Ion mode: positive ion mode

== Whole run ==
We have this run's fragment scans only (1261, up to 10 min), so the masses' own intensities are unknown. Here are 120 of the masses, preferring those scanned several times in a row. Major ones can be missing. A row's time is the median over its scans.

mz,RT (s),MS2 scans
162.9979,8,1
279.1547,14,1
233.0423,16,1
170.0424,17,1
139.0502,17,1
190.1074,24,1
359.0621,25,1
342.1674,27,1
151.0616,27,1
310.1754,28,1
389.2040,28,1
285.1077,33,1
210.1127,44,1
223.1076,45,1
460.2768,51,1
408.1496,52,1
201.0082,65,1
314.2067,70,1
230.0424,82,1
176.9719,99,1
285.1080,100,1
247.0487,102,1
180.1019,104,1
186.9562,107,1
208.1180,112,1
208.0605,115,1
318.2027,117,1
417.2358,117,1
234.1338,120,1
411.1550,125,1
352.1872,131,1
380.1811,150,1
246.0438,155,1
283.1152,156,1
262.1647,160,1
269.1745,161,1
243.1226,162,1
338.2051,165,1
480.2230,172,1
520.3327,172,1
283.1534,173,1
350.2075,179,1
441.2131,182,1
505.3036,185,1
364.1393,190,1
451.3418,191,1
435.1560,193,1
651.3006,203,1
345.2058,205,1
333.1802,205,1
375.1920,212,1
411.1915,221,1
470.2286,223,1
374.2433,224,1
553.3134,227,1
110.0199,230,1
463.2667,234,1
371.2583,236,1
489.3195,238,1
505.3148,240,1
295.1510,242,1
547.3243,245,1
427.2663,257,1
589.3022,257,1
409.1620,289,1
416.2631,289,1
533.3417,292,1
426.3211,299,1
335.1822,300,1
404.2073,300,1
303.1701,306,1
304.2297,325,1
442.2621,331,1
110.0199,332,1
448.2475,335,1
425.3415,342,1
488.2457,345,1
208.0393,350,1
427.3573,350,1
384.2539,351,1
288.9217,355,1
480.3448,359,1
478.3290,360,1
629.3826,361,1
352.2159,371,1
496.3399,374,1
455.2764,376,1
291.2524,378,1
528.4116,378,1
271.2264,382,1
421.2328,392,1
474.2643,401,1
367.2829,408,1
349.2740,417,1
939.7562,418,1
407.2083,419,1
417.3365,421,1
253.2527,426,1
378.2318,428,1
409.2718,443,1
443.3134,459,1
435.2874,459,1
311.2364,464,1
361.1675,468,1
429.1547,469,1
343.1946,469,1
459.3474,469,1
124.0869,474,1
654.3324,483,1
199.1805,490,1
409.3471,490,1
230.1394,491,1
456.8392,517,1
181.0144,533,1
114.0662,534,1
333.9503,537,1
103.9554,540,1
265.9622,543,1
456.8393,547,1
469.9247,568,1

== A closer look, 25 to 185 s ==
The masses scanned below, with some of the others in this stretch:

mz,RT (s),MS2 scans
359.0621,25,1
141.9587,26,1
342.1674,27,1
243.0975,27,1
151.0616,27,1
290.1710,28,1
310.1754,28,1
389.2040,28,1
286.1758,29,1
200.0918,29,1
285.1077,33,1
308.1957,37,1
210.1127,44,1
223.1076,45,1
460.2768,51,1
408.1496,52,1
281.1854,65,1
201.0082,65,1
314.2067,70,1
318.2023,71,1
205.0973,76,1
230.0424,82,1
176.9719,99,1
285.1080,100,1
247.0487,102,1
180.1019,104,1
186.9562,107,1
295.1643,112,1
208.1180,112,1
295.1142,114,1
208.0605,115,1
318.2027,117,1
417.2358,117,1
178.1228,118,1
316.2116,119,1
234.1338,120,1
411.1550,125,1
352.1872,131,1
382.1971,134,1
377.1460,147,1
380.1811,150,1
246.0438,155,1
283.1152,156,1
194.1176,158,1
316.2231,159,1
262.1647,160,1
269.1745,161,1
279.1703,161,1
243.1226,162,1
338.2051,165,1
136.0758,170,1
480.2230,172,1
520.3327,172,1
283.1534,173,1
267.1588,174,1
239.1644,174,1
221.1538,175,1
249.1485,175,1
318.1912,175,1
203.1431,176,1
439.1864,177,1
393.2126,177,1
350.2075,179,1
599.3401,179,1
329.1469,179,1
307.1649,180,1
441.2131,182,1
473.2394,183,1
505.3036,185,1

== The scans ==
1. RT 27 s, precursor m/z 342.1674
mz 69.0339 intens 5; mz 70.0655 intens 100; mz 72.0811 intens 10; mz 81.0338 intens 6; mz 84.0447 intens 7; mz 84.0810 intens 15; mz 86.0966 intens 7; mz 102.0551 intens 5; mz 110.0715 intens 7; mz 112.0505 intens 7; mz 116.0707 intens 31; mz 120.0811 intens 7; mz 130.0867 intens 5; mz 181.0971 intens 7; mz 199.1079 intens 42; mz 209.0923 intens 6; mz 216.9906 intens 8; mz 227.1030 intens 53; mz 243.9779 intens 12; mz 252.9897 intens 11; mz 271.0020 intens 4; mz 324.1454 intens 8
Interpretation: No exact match. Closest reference: Miridesap, O=C(O)C1CCCN1C(=O)CCCCC(=O)N1CCCC1C(=O)O ([M+H]+ 341.1707), shifted by +0.9952 (+N -CH). (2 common, 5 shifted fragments) Formula C15H23N3O6, [M+H]+. The formula is firmer than the structure.
Peaks:
  70.0655 = C4H8N+
  84.0447 = C4H6NO+
  102.0551 = C4H8NO2+
  116.0707 = C5H10NO2+
  181.0971 = C9H13N2O2+
  199.1079 = C9H15N2O3+
  227.1030 = C10H15N2O4+

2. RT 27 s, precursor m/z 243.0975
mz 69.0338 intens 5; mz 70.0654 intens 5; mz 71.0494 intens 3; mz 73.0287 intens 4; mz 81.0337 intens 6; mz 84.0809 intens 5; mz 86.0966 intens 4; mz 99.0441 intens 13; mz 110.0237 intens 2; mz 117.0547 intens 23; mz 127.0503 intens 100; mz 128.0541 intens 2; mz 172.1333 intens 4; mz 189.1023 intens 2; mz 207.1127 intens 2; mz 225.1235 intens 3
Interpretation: [M+H]+ of Thymidine (C10H14N2O5); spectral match. C1C(O)C(CO)OC1n1cc(C)c(=O)[nH]c1=O. Belongs to Nucleosides, nucleotides, and analogues / Pyrimidine nucleosides.
Peaks:
  69.0338 = C4H5O+
  71.0494 = C4H7O+
  73.0287 = C3H5O2+
  81.0337 = C5H5O+
  99.0441 = C5H7O2+
  110.0237 = C5H4NO2+
  117.0547 = C5H9O3+ (*C1CC(O)C(CO)O1)
  127.0503 = C5H7N2O2+ (*n1cc(C)c(=O)[nH]c1=O)

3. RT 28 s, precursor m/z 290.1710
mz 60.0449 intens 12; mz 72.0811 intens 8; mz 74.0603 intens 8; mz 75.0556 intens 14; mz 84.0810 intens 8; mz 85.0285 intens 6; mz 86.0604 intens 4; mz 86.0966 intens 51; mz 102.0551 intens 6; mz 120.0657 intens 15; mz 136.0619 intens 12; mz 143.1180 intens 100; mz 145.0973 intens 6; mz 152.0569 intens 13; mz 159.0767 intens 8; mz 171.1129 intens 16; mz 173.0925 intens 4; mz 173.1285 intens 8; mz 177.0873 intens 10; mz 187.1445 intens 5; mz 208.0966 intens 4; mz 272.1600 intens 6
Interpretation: C12H24N3O5+; most likely C12H23N3O5 as [M+H]+. No structure assigned. Confidence 0.99.
Peaks:
  60.0449 = C2H6NO+
  72.0811 = C4H10N+
  74.0603 = C3H8NO+
  75.0556 = C2H7N2O+
  84.0810 = C5H10N+
  85.0285 = C4H5O2+
  86.0966 = C5H12N+
  102.0551 = C4H8NO2+
  120.0657 = C4H10NO3+
  143.1180 = C7H15N2O+
  145.0973 = C6H13N2O2+
  159.0767 = C6H11N2O3+
  171.1129 = C8H15N2O2+
  173.0925 = C7H13N2O3+
  173.1285 = C8H17N2O2+
  177.0873 = C6H13N2O4+
  187.1445 = C9H19N2O2+
  208.0966 = C11H14NO3+
  272.1600 = C12H22N3O4+ (loss of H2O)

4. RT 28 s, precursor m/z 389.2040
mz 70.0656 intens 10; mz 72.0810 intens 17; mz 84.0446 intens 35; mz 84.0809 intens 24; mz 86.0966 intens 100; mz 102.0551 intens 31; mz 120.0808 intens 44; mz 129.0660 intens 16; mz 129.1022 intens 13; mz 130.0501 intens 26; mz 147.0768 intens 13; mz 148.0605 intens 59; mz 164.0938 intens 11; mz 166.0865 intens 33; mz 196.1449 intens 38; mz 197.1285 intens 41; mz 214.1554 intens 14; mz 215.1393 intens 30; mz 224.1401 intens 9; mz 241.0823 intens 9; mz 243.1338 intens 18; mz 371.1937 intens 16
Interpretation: C16H29N4O7+; most likely C16H28N4O7 as [M+H]+. No structure assigned. Confidence 0.96. Likely class: Polypeptides.
Peaks:
  70.0656 = C4H8N+
  72.0810 = C4H10N+
  84.0446 = C4H6NO+
  84.0809 = C5H10N+
  86.0966 = C5H12N+
  102.0551 = C4H8NO2+
  120.0808 = C8H10N+
  129.0660 = C5H9N2O2+
  129.1022 = C6H13N2O+
  130.0501 = C5H8NO3+
  147.0768 = C5H11N2O3+
  148.0605 = C5H10NO4+
  164.0938 = C9H12N2O+•
  166.0865 = C9H12NO2+
  196.1449 = C10H18N3O+
  197.1285 = C10H17N2O2+
  214.1554 = C10H20N3O2+
  215.1393 = C10H19N2O3+
  224.1401 = C11H18N3O2+
  241.0823 = C10H13N2O5+
  243.1338 = C11H19N2O4+
  371.1937 = C16H27N4O6+ (loss of H2O)

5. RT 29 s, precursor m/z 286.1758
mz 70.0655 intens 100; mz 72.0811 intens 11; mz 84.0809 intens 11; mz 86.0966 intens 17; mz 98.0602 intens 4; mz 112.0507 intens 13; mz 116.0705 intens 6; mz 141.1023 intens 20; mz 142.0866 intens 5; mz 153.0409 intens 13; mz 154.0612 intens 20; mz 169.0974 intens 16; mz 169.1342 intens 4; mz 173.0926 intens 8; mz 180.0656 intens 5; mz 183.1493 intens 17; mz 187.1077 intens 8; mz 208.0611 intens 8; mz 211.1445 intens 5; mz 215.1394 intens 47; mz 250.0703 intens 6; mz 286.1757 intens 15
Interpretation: C13H24N3O4+; most likely C13H23N3O4 as [M+H]+. No structure assigned. Confidence 0.98.
Peaks:
  70.0655 = C4H8N+
  72.0811 = C4H10N+
  84.0809 = C5H10N+
  86.0966 = C5H12N+
  98.0602 = C5H8NO+
  112.0507 = C4H6N3O+
  116.0705 = C5H10NO2+
  141.1023 = C7H13N2O+
  142.0866 = C7H12NO2+
  154.0612 = C6H8N3O2+
  169.0974 = C8H13N2O2+
  169.1342 = C9H17N2O+
  173.0926 = C7H13N2O3+
  183.1493 = C10H19N2O+
  187.1077 = C8H15N2O3+ (loss of C5H9NO)
  211.1445 = C11H19N2O2+ (loss of C2H5NO2)
  215.1394 = C10H19N2O3+ (loss of C3H5NO)
  286.1757 = C13H24N3O4+ (precursor)

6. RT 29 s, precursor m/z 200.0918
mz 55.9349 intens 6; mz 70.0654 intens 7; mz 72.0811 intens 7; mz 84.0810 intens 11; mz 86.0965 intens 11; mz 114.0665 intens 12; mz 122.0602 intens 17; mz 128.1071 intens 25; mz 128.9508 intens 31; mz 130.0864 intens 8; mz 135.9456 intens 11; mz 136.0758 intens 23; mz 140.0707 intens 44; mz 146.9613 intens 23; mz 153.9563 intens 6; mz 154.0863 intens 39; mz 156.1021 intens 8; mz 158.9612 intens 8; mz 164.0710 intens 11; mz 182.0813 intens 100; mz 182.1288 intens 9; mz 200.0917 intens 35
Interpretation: C9H14NO4+; most likely C9H13NO4 as [M+H]+. No structure assigned. Confidence 0.73.
Peaks:
  70.0654 = C4H8N+
  72.0811 = C4H10N+
  84.0810 = C5H10N+
  86.0965 = C5H12N+
  122.0602 = C7H8NO+ (loss of C2H6O3)
  128.1071 = C7H14NO+ (loss of C2O3)
  130.0864 = C6H12NO2+ (loss of C3H2O2)
  136.0758 = C8H10NO+ (loss of CH2O2 + H2O)
  140.0707 = C7H10NO2+ (loss of C2H4O2)
  154.0863 = C8H12NO2+ (loss of CH2O2)
  156.1021 = C8H14NO2+ (loss of CO2)
  164.0710 = C9H10NO2+ (loss of 2 H2O)
  182.0813 = C9H12NO3+ (loss of H2O)
  200.0917 = C9H14NO4+ (precursor)

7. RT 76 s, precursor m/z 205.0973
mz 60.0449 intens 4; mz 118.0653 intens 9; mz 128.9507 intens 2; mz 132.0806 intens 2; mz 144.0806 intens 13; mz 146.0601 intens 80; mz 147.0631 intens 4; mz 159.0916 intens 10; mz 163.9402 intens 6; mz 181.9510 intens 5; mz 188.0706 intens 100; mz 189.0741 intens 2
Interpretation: Putatively Tryptophan (C11H12N2O2, [M+H]+): NC(Cc1c[nH]c2ccccc12)C(=O)O The spectrum does not separate it from O=C(O)CNCc1c[nH]c2ccccc12. Compound class: Organoheterocyclic compounds / Indoles and derivatives.
Peaks:
  118.0653 = C8H8N+ (loss of C3H5NO2)
  132.0806 = C9H10N+ (loss of C2H3NO2)
  144.0806 = C10H10N+ (loss of CH3NO2)
  146.0601 = C9H8NO+ (loss of C2H5NO)
  159.0916 = C10H11N2+ (loss of CH2O2)
  188.0706 = C11H10NO2+ (loss of NH3)

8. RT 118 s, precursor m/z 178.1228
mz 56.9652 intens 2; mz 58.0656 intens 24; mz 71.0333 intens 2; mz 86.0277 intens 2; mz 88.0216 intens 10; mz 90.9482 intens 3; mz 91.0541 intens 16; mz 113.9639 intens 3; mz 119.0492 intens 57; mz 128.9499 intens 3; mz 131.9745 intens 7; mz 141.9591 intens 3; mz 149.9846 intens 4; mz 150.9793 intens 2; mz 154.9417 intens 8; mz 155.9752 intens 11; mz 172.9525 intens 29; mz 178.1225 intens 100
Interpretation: Composition C11H16NO+; not identified further. Confidence 0.99.
Peaks:
  58.0656 = C3H8N+
  91.0541 = C7H7+ (loss of C4H9NO)
  119.0492 = C8H7O+ (loss of C3H9N)
  178.1225 = C11H16NO+ (precursor)

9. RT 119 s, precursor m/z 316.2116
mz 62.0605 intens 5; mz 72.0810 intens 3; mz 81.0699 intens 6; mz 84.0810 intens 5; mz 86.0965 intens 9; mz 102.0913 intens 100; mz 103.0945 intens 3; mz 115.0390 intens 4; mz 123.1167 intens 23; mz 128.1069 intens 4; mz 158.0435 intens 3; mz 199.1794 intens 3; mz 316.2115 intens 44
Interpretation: C16H30NO5+; most likely C16H29NO5 as [M+H]+. No structure assigned. Confidence 0.97. Likely class: Fatty Acyls.
Peaks:
  62.0605 = C2H8NO+
  81.0699 = C6H9+
  84.0810 = C5H10N+
  86.0965 = C5H12N+
  102.0913 = C5H12NO+
  115.0390 = C5H7O3+
  123.1167 = C9H15+
  128.1069 = C7H14NO+
  316.2115 = C16H30NO5+ (precursor)
Candidates for C16H29NO5 [M+H]+, with the chance of each:
  COC(=O)CCC(=O)OCCN1C(C)(C)CC(O)CC1(C)C: 0.10
  CC1(C)CC(OC(=O)CCCC(=O)O)CC(C)(C)N1CCO (in silico): 0.04
  COC(=O)CCC(=O)OC1CC(C)(C)N(CCO)C(C)(C)C1 (in silico): 0.04
  none of these: 0.82

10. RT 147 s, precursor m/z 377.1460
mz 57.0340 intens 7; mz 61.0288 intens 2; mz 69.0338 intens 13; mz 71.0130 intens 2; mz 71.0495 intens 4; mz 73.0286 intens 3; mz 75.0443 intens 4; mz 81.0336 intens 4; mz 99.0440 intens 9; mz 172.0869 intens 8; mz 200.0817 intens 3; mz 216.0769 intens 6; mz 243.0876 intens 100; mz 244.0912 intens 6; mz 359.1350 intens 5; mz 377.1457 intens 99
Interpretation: Neutral formula C17H20N4O6 ([M+H]+); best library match Riboflavin, SMILES Cc1cc2nc3c(O)nc(=O)nc-3n(CC(O)C(O)C(O)CO)c2cc1C. Belongs to Organoheterocyclic compounds / Pteridines and derivatives.
Peaks:
  57.0340 = C3H5O+
  61.0288 = C2H5O2+
  69.0338 = C4H5O+
  71.0130 = C3H3O2+
  71.0495 = C4H7O+
  73.0286 = C3H5O2+
  75.0443 = C3H7O2+
  81.0336 = C5H5O+
  99.0440 = C5H7O2+
  172.0869 = C10H10N3+
  200.0817 = C11H10N3O+
  216.0769 = C11H10N3O2+
  359.1350 = C17H19N4O5+ (loss of H2O)
  377.1457 = C17H21N4O6+ (precursor)

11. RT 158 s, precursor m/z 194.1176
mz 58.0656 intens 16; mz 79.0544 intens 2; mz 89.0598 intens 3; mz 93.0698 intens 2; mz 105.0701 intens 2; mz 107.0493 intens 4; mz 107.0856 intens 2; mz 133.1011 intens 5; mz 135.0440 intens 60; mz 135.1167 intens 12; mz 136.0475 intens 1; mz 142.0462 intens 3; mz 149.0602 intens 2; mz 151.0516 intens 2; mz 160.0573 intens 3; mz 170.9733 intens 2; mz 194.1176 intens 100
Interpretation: Composition C11H16NO2+; not identified further. Confidence 1.00.
Peaks:
  58.0656 = C3H8N+
  107.0493 = C7H7O+ (loss of C4H9NO)
  133.1011 = C10H13+ (loss of CH3NO2)
  135.0440 = C8H7O2+ (loss of C3H9N)
  135.1167 = C10H15+ (loss of CHNO2)
  194.1176 = C11H16NO2+ (precursor)

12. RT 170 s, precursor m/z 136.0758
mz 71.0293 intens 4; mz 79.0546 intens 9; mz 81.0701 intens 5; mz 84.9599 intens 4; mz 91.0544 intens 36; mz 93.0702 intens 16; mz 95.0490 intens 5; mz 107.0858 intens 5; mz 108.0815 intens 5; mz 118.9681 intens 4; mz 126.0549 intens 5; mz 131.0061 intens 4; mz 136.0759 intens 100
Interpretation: Composition C8H10NO+; not identified further. Confidence 1.00.
Peaks:
  79.0546 = C6H7+ (loss of C2H3NO)
  81.0701 = C6H9+ (loss of C2HNO)
  91.0544 = C7H7+ (loss of CH3NO)
  93.0702 = C7H9+ (loss of HNCO)
  95.0490 = C6H7O+ (loss of C2H3N)
  108.0815 = C7H10N+ (loss of CO)
  136.0759 = C8H10NO+ (precursor)

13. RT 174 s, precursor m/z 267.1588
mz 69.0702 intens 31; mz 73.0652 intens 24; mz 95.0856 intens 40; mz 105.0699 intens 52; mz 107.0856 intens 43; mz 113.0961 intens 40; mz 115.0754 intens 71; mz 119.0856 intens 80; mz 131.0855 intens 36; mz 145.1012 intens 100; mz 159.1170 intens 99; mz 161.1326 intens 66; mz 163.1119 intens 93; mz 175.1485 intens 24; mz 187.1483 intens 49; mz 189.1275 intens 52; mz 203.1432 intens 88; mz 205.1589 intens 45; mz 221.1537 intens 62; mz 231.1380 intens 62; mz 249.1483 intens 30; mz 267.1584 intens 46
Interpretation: Composition C15H23O4+; not identified further. Confidence 1.00.
Peaks:
  69.0702 = C5H9+
  73.0652 = C4H9O+
  95.0856 = C7H11+
  105.0699 = C8H9+
  107.0856 = C8H11+
  113.0961 = C7H13O+
  115.0754 = C6H11O2+
  119.0856 = C9H11+
  131.0855 = C10H11+
  145.1012 = C11H13+
  159.1170 = C12H15+
  161.1326 = C12H17+
  163.1119 = C11H15O+
  175.1485 = C13H19+ (loss of C2H4O4)
  187.1483 = C14H19+ (loss of CH4O4)
  189.1275 = C13H17O+ (loss of C2H6O3)
  203.1432 = C14H19O+ (loss of CH2O2 + H2O)
  205.1589 = C14H21O+ (loss of CH2O3)
  221.1537 = C14H21O2+ (loss of CH2O2)
  231.1380 = C15H19O2+ (loss of 2 H2O)
  249.1483 = C15H21O3+ (loss of H2O)
  267.1584 = C15H23O4+ (precursor)

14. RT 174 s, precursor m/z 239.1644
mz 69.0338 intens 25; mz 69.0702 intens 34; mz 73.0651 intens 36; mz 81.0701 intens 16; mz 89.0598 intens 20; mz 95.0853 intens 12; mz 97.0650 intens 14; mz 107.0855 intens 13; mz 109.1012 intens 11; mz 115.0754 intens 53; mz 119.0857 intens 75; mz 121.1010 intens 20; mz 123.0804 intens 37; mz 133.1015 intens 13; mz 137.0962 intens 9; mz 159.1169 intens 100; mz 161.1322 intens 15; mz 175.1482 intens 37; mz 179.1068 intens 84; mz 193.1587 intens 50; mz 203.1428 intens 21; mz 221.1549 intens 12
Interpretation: Composition C14H23O3+; not identified further. Confidence 0.99.
Peaks:
  69.0338 = C4H5O+
  69.0702 = C5H9+
  73.0651 = C4H9O+
  81.0701 = C6H9+
  95.0853 = C7H11+
  97.0650 = C6H9O+
  107.0855 = C8H11+
  109.1012 = C8H13+
  115.0754 = C6H11O2+
  119.0857 = C9H11+
  121.1010 = C9H13+
  123.0804 = C8H11O+
  133.1015 = C10H13+
  137.0962 = C9H13O+
  159.1169 = C12H15+
  161.1322 = C12H17+ (loss of C2H6O3)
  175.1482 = C13H19+ (loss of CH2O2 + H2O)
  179.1068 = C11H15O2+ (loss of C3H8O)
  193.1587 = C13H21O+ (loss of CH2O2)
  203.1428 = C14H19O+ (loss of 2 H2O)

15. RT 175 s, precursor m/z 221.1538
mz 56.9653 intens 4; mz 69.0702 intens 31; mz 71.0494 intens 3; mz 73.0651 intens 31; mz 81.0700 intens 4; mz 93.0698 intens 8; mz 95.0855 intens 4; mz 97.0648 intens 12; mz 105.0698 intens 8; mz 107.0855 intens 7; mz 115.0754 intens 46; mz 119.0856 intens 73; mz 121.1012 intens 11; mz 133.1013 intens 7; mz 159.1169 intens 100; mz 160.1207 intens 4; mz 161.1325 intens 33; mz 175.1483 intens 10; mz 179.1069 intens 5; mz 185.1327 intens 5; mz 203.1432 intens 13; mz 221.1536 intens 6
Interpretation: Composition C14H21O2+; not identified further. Confidence 1.00.
Peaks:
  69.0702 = C5H9+
  73.0651 = C4H9O+
  93.0698 = C7H9+
  95.0855 = C7H11+
  97.0648 = C6H9O+
  105.0698 = C8H9+
  107.0855 = C8H11+
  115.0754 = C6H11O2+
  119.0856 = C9H11+
  121.1012 = C9H13+
  133.1013 = C10H13+ (loss of C4H8O2)
  159.1169 = C12H15+ (loss of C2H6O2)
  161.1325 = C12H17+ (loss of C2H4O2)
  175.1483 = C13H19+ (loss of CH2O2)
  179.1069 = C11H15O2+ (loss of C3H6)
  185.1327 = C14H17+ (loss of 2 H2O)
  203.1432 = C14H19O+ (loss of H2O)
  221.1536 = C14H21O2+ (precursor)

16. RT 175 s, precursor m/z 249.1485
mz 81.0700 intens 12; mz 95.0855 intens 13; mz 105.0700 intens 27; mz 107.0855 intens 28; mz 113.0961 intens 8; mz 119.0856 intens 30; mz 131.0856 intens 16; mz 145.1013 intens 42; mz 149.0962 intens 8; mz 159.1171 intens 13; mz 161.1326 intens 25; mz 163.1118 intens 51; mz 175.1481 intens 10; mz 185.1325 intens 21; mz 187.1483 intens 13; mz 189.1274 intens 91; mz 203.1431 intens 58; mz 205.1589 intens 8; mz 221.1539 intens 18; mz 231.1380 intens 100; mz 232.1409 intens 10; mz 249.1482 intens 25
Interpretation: Composition C15H21O3+; not identified further. Confidence 1.00. Likely class: Prenol lipids.
Peaks:
  81.0700 = C6H9+
  95.0855 = C7H11+
  105.0700 = C8H9+
  107.0855 = C8H11+
  113.0961 = C7H13O+
  119.0856 = C9H11+
  131.0856 = C10H11+
  145.1013 = C11H13+
  149.0962 = C10H13O+
  159.1171 = C12H15+ (loss of C3H6O3)
  161.1326 = C12H17+ (loss of C3H4O3)
  163.1118 = C11H15O+ (loss of C4H6O2)
  175.1481 = C13H19+ (loss of C2H2O3)
  185.1325 = C14H17+ (loss of CH2O2 + H2O)
  187.1483 = C14H19+ (loss of CH2O3)
  189.1274 = C13H17O+ (loss of C2H4O2)
  203.1431 = C14H19O+ (loss of CH2O2)
  205.1589 = C14H21O+ (loss of CO2)
  221.1539 = C14H21O2+ (loss of CO)
  231.1380 = C15H19O2+ (loss of H2O)
  249.1482 = C15H21O3+ (precursor)

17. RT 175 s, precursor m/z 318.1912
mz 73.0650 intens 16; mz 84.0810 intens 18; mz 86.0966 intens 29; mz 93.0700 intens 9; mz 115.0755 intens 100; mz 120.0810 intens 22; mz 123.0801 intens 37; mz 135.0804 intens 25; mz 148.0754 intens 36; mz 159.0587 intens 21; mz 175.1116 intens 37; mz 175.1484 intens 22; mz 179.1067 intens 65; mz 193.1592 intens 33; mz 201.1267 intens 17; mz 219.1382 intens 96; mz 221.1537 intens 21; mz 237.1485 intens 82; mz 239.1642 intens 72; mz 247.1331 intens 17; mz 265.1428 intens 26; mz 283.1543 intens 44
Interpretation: Tentative composition C15H28NO6+. Confidence 0.69.
Peaks:
  73.0650 = C4H9O+
  93.0700 = C7H9+
  115.0755 = C6H11O2+
  123.0801 = C8H11O+
  135.0804 = C9H11O+
  175.1116 = C12H15O+
  175.1484 = C13H19+
  193.1592 = C13H21O+
  201.1267 = C14H17O+
  219.1382 = C14H19O2+
  221.1537 = C14H21O2+
  237.1485 = C14H21O3+
  239.1642 = C14H23O3+ (loss of CH5NO3)
  247.1331 = C15H19O3+
  265.1428 = C15H21O4+ (loss of 2 H2O + NH3)
  283.1543 = C15H23O5+ (loss of H2O + NH3)

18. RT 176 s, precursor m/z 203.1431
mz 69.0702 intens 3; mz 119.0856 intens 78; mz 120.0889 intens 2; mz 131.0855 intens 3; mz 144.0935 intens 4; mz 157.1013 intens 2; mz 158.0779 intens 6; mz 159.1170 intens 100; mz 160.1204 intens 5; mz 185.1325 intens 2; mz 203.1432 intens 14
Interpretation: Composition C14H19O+; not identified further. May be an in-source fragment. Confidence 0.99.
Peaks:
  119.0856 = C9H11+ (loss of C5H8O)
  159.1170 = C12H15+ (loss of C2H4O)
  203.1432 = C14H19O+ (precursor)

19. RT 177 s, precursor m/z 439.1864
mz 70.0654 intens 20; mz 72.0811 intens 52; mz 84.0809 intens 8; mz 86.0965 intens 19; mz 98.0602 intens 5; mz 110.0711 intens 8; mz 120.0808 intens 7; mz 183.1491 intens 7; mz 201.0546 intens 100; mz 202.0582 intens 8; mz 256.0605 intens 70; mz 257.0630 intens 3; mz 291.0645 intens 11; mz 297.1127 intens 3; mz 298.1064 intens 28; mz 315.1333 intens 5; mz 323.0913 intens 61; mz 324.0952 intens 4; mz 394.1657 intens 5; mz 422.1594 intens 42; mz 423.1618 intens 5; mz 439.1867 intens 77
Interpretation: Tentative composition C24H27N2O6+. Confidence 0.88.
Peaks:
  70.0654 = C4H8N+
  72.0811 = C4H10N+
  84.0809 = C5H10N+
  86.0965 = C5H12N+
  98.0602 = C5H8NO+
  120.0808 = C8H10N+
  183.1491 = C10H19N2O+
  201.0546 = C12H9O3+
  256.0605 = C14H10NO4+
  291.0645 = C18H11O4+
  298.1064 = C17H16NO4+
  315.1333 = C17H19N2O4+
  323.0913 = C19H15O5+
  394.1657 = C23H24NO5+ (loss of CH3NO)
  422.1594 = C24H24NO6+ (loss of NH3)
  439.1867 = C24H27N2O6+ (precursor)

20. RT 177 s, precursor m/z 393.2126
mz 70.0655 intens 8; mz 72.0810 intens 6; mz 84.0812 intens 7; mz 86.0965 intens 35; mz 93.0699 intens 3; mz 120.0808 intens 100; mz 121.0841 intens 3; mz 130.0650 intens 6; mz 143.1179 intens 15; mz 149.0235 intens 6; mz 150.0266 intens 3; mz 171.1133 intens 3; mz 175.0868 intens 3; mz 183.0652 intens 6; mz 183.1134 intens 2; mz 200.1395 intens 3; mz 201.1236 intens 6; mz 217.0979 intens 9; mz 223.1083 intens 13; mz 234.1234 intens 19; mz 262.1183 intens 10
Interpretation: C19H29N4O5+; most likely C19H28N4O5 as [M+H]+. No structure assigned. Confidence 0.96. Likely class: Polypeptides.
Peaks:
  70.0655 = C4H8N+
  72.0810 = C4H10N+
  84.0812 = C5H10N+
  86.0965 = C5H12N+
  120.0808 = C8H10N+
  130.0650 = C9H8N+
  143.1179 = C7H15N2O+
  149.0235 = C8H5O3+
  183.0652 = C9H11O4+
  201.1236 = C9H17N2O3+
  217.0979 = C12H13N2O2+
  223.1083 = C11H15N2O3+
  234.1234 = C12H16N3O2+
  262.1183 = C13H16N3O3+

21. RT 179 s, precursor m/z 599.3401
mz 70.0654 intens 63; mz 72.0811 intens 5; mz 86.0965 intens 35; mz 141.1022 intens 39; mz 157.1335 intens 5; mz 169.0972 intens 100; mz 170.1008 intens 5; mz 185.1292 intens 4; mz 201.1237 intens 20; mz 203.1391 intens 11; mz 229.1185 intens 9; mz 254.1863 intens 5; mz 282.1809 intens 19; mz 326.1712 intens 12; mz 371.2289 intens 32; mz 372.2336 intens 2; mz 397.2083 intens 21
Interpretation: C27H47N6O9+; most likely C27H46N6O9 as [M+H]+. No structure assigned. Confidence 0.98. Likely class: Polypeptides.
Peaks:
  70.0654 = C4H8N+
  72.0811 = C4H10N+
  86.0965 = C5H12N+
  141.1022 = C7H13N2O+
  157.1335 = C8H17N2O+
  169.0972 = C8H13N2O2+
  185.1292 = C9H17N2O2+
  201.1237 = C9H17N2O3+
  203.1391 = C9H19N2O3+
  229.1185 = C10H17N2O4+
  254.1863 = C13H24N3O2+
  282.1809 = C14H24N3O3+
  326.1712 = C15H24N3O5+
  397.2083 = C18H29N4O6+

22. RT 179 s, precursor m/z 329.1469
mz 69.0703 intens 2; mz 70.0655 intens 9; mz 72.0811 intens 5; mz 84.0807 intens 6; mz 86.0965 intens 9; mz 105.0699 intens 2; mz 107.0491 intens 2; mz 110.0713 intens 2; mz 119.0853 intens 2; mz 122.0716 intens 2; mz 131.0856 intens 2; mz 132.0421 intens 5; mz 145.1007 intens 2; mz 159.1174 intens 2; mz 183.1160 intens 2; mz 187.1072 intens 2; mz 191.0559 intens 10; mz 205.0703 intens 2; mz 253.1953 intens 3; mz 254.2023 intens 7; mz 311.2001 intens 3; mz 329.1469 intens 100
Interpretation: Composition C16H22N2NaO4+; not identified further. This ion alone may not settle the call. Confidence 0.97.
Peaks:
  69.0703 = C5H9+
  70.0655 = C4H8N+
  72.0811 = C4H10N+
  84.0807 = C5H10N+
  86.0965 = C5H12N+
  105.0699 = C8H9+
  107.0491 = C7H7O+
  119.0853 = C9H11+
  131.0856 = C10H11+
  132.0421 = C6H7NNaO+
  145.1007 = C11H13+
  159.1174 = C12H15+
  183.1160 = C14H15+
  187.1072 = C8H15N2O3+
  191.0559 = C8H10NNaO3+•
  205.0703 = C9H12NNaO3+•
  329.1469 = C16H22N2NaO4+ (precursor)

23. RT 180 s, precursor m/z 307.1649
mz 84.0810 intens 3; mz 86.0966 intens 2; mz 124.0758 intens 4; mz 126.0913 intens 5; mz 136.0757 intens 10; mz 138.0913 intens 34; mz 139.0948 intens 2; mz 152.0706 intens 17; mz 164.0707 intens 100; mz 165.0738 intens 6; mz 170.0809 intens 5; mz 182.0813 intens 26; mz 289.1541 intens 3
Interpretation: Composition C16H23N2O4+; not identified further. Confidence 0.99.
Peaks:
  124.0758 = C7H10NO+
  126.0913 = C7H12NO+
  136.0757 = C8H10NO+
  138.0913 = C8H12NO+
  152.0706 = C8H10NO2+
  164.0707 = C9H10NO2+
  170.0809 = C8H12NO3+
  182.0813 = C9H12NO3+

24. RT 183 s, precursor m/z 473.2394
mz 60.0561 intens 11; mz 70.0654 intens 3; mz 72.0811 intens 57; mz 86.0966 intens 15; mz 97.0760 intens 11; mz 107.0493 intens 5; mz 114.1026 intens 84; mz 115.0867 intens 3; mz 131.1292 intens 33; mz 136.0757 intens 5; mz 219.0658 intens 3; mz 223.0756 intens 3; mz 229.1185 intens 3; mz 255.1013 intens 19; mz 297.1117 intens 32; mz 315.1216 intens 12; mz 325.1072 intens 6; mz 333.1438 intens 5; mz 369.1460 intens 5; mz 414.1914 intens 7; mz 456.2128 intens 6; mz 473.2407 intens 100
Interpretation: C24H33N4O6+; most likely C24H32N4O6 as [M+H]+. No structure assigned. Confidence 0.94.
Peaks:
  70.0654 = C4H8N+
  72.0811 = C4H10N+
  86.0966 = C5H12N+
  97.0760 = C5H9N2+
  107.0493 = C7H7O+
  114.1026 = C5H12N3+
  131.1292 = C5H15N4+
  136.0757 = C8H10NO+
  255.1013 = C16H15O3+
  297.1117 = C18H17O4+
  325.1072 = C19H17O5+
  333.1438 = C17H21N2O5+
  369.1460 = C20H21N2O5+
  414.1914 = C23H28NO6+ (loss of CH5N3)
  456.2128 = C24H30N3O6+ (loss of NH3)
  473.2407 = C24H33N4O6+ (precursor)

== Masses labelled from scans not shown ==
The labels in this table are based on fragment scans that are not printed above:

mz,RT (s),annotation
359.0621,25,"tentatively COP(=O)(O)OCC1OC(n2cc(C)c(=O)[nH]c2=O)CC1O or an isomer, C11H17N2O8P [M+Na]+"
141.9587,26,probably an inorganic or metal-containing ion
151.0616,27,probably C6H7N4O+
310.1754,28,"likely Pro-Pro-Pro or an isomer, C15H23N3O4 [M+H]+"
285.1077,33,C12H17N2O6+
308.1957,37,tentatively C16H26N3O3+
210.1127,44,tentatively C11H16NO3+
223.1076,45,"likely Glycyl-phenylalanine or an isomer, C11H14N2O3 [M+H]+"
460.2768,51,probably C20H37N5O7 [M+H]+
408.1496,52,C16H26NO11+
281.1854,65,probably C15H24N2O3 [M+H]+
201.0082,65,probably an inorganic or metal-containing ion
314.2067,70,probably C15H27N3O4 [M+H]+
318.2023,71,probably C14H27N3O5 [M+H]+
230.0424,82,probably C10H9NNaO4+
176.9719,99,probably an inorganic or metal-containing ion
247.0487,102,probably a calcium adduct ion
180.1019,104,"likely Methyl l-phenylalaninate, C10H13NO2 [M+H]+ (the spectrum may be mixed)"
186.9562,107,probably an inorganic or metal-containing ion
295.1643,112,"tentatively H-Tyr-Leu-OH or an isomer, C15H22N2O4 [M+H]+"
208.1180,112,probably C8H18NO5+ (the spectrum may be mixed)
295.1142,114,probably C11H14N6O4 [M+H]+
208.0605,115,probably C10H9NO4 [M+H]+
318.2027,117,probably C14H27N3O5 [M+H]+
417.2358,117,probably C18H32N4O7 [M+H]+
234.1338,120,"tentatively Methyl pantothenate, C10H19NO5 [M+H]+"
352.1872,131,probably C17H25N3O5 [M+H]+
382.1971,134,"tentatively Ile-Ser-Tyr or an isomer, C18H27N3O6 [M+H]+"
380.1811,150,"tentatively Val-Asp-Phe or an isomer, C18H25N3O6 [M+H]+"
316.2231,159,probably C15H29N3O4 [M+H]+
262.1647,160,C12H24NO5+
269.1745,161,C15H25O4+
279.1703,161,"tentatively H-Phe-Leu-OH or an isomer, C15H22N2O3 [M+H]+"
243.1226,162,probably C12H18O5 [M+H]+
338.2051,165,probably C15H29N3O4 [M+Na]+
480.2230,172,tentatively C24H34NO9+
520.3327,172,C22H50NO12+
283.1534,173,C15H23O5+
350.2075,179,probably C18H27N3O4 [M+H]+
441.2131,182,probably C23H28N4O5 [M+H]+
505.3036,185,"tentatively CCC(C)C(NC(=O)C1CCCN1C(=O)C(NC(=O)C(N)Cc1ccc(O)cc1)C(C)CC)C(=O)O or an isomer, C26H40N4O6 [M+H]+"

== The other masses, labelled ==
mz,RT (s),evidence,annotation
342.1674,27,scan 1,probably C15H23N3O6 [M+H]+
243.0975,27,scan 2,"putatively Thymidine, C10H14N2O5 [M+H]+"
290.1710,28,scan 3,probably C12H23N3O5 [M+H]+
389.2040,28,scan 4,probably C16H28N4O7 [M+H]+
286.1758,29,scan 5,probably C13H23N3O4 [M+H]+
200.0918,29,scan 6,probably C9H13NO4 [M+H]+
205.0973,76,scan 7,"putatively Tryptophan or an isomer, C11H12N2O2 [M+H]+"
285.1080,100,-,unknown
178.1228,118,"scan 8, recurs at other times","C11H16NO+ (perhaps background, or a peak's tail)"
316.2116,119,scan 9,probably C16H29NO5 [M+H]+
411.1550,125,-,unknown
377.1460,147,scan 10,"putatively Riboflavin, C17H20N4O6 [M+H]+"
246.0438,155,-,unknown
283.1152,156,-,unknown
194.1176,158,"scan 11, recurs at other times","C11H16NO2+ (perhaps background, or a peak's tail)"
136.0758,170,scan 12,C8H10NO+
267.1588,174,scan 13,C15H23O4+
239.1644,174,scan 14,C14H23O3+
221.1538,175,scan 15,C14H21O2+
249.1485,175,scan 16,C15H21O3+
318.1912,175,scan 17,tentatively C15H28NO6+
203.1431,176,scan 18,C14H19O+
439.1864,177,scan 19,tentatively C24H27N2O6+
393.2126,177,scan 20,probably C19H28N4O5 [M+H]+
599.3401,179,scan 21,probably C27H46N6O9 [M+H]+
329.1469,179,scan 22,probably C16H22N2NaO4+
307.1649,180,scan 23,C16H23N2O4+
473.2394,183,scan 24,probably C24H32N4O6 [M+H]+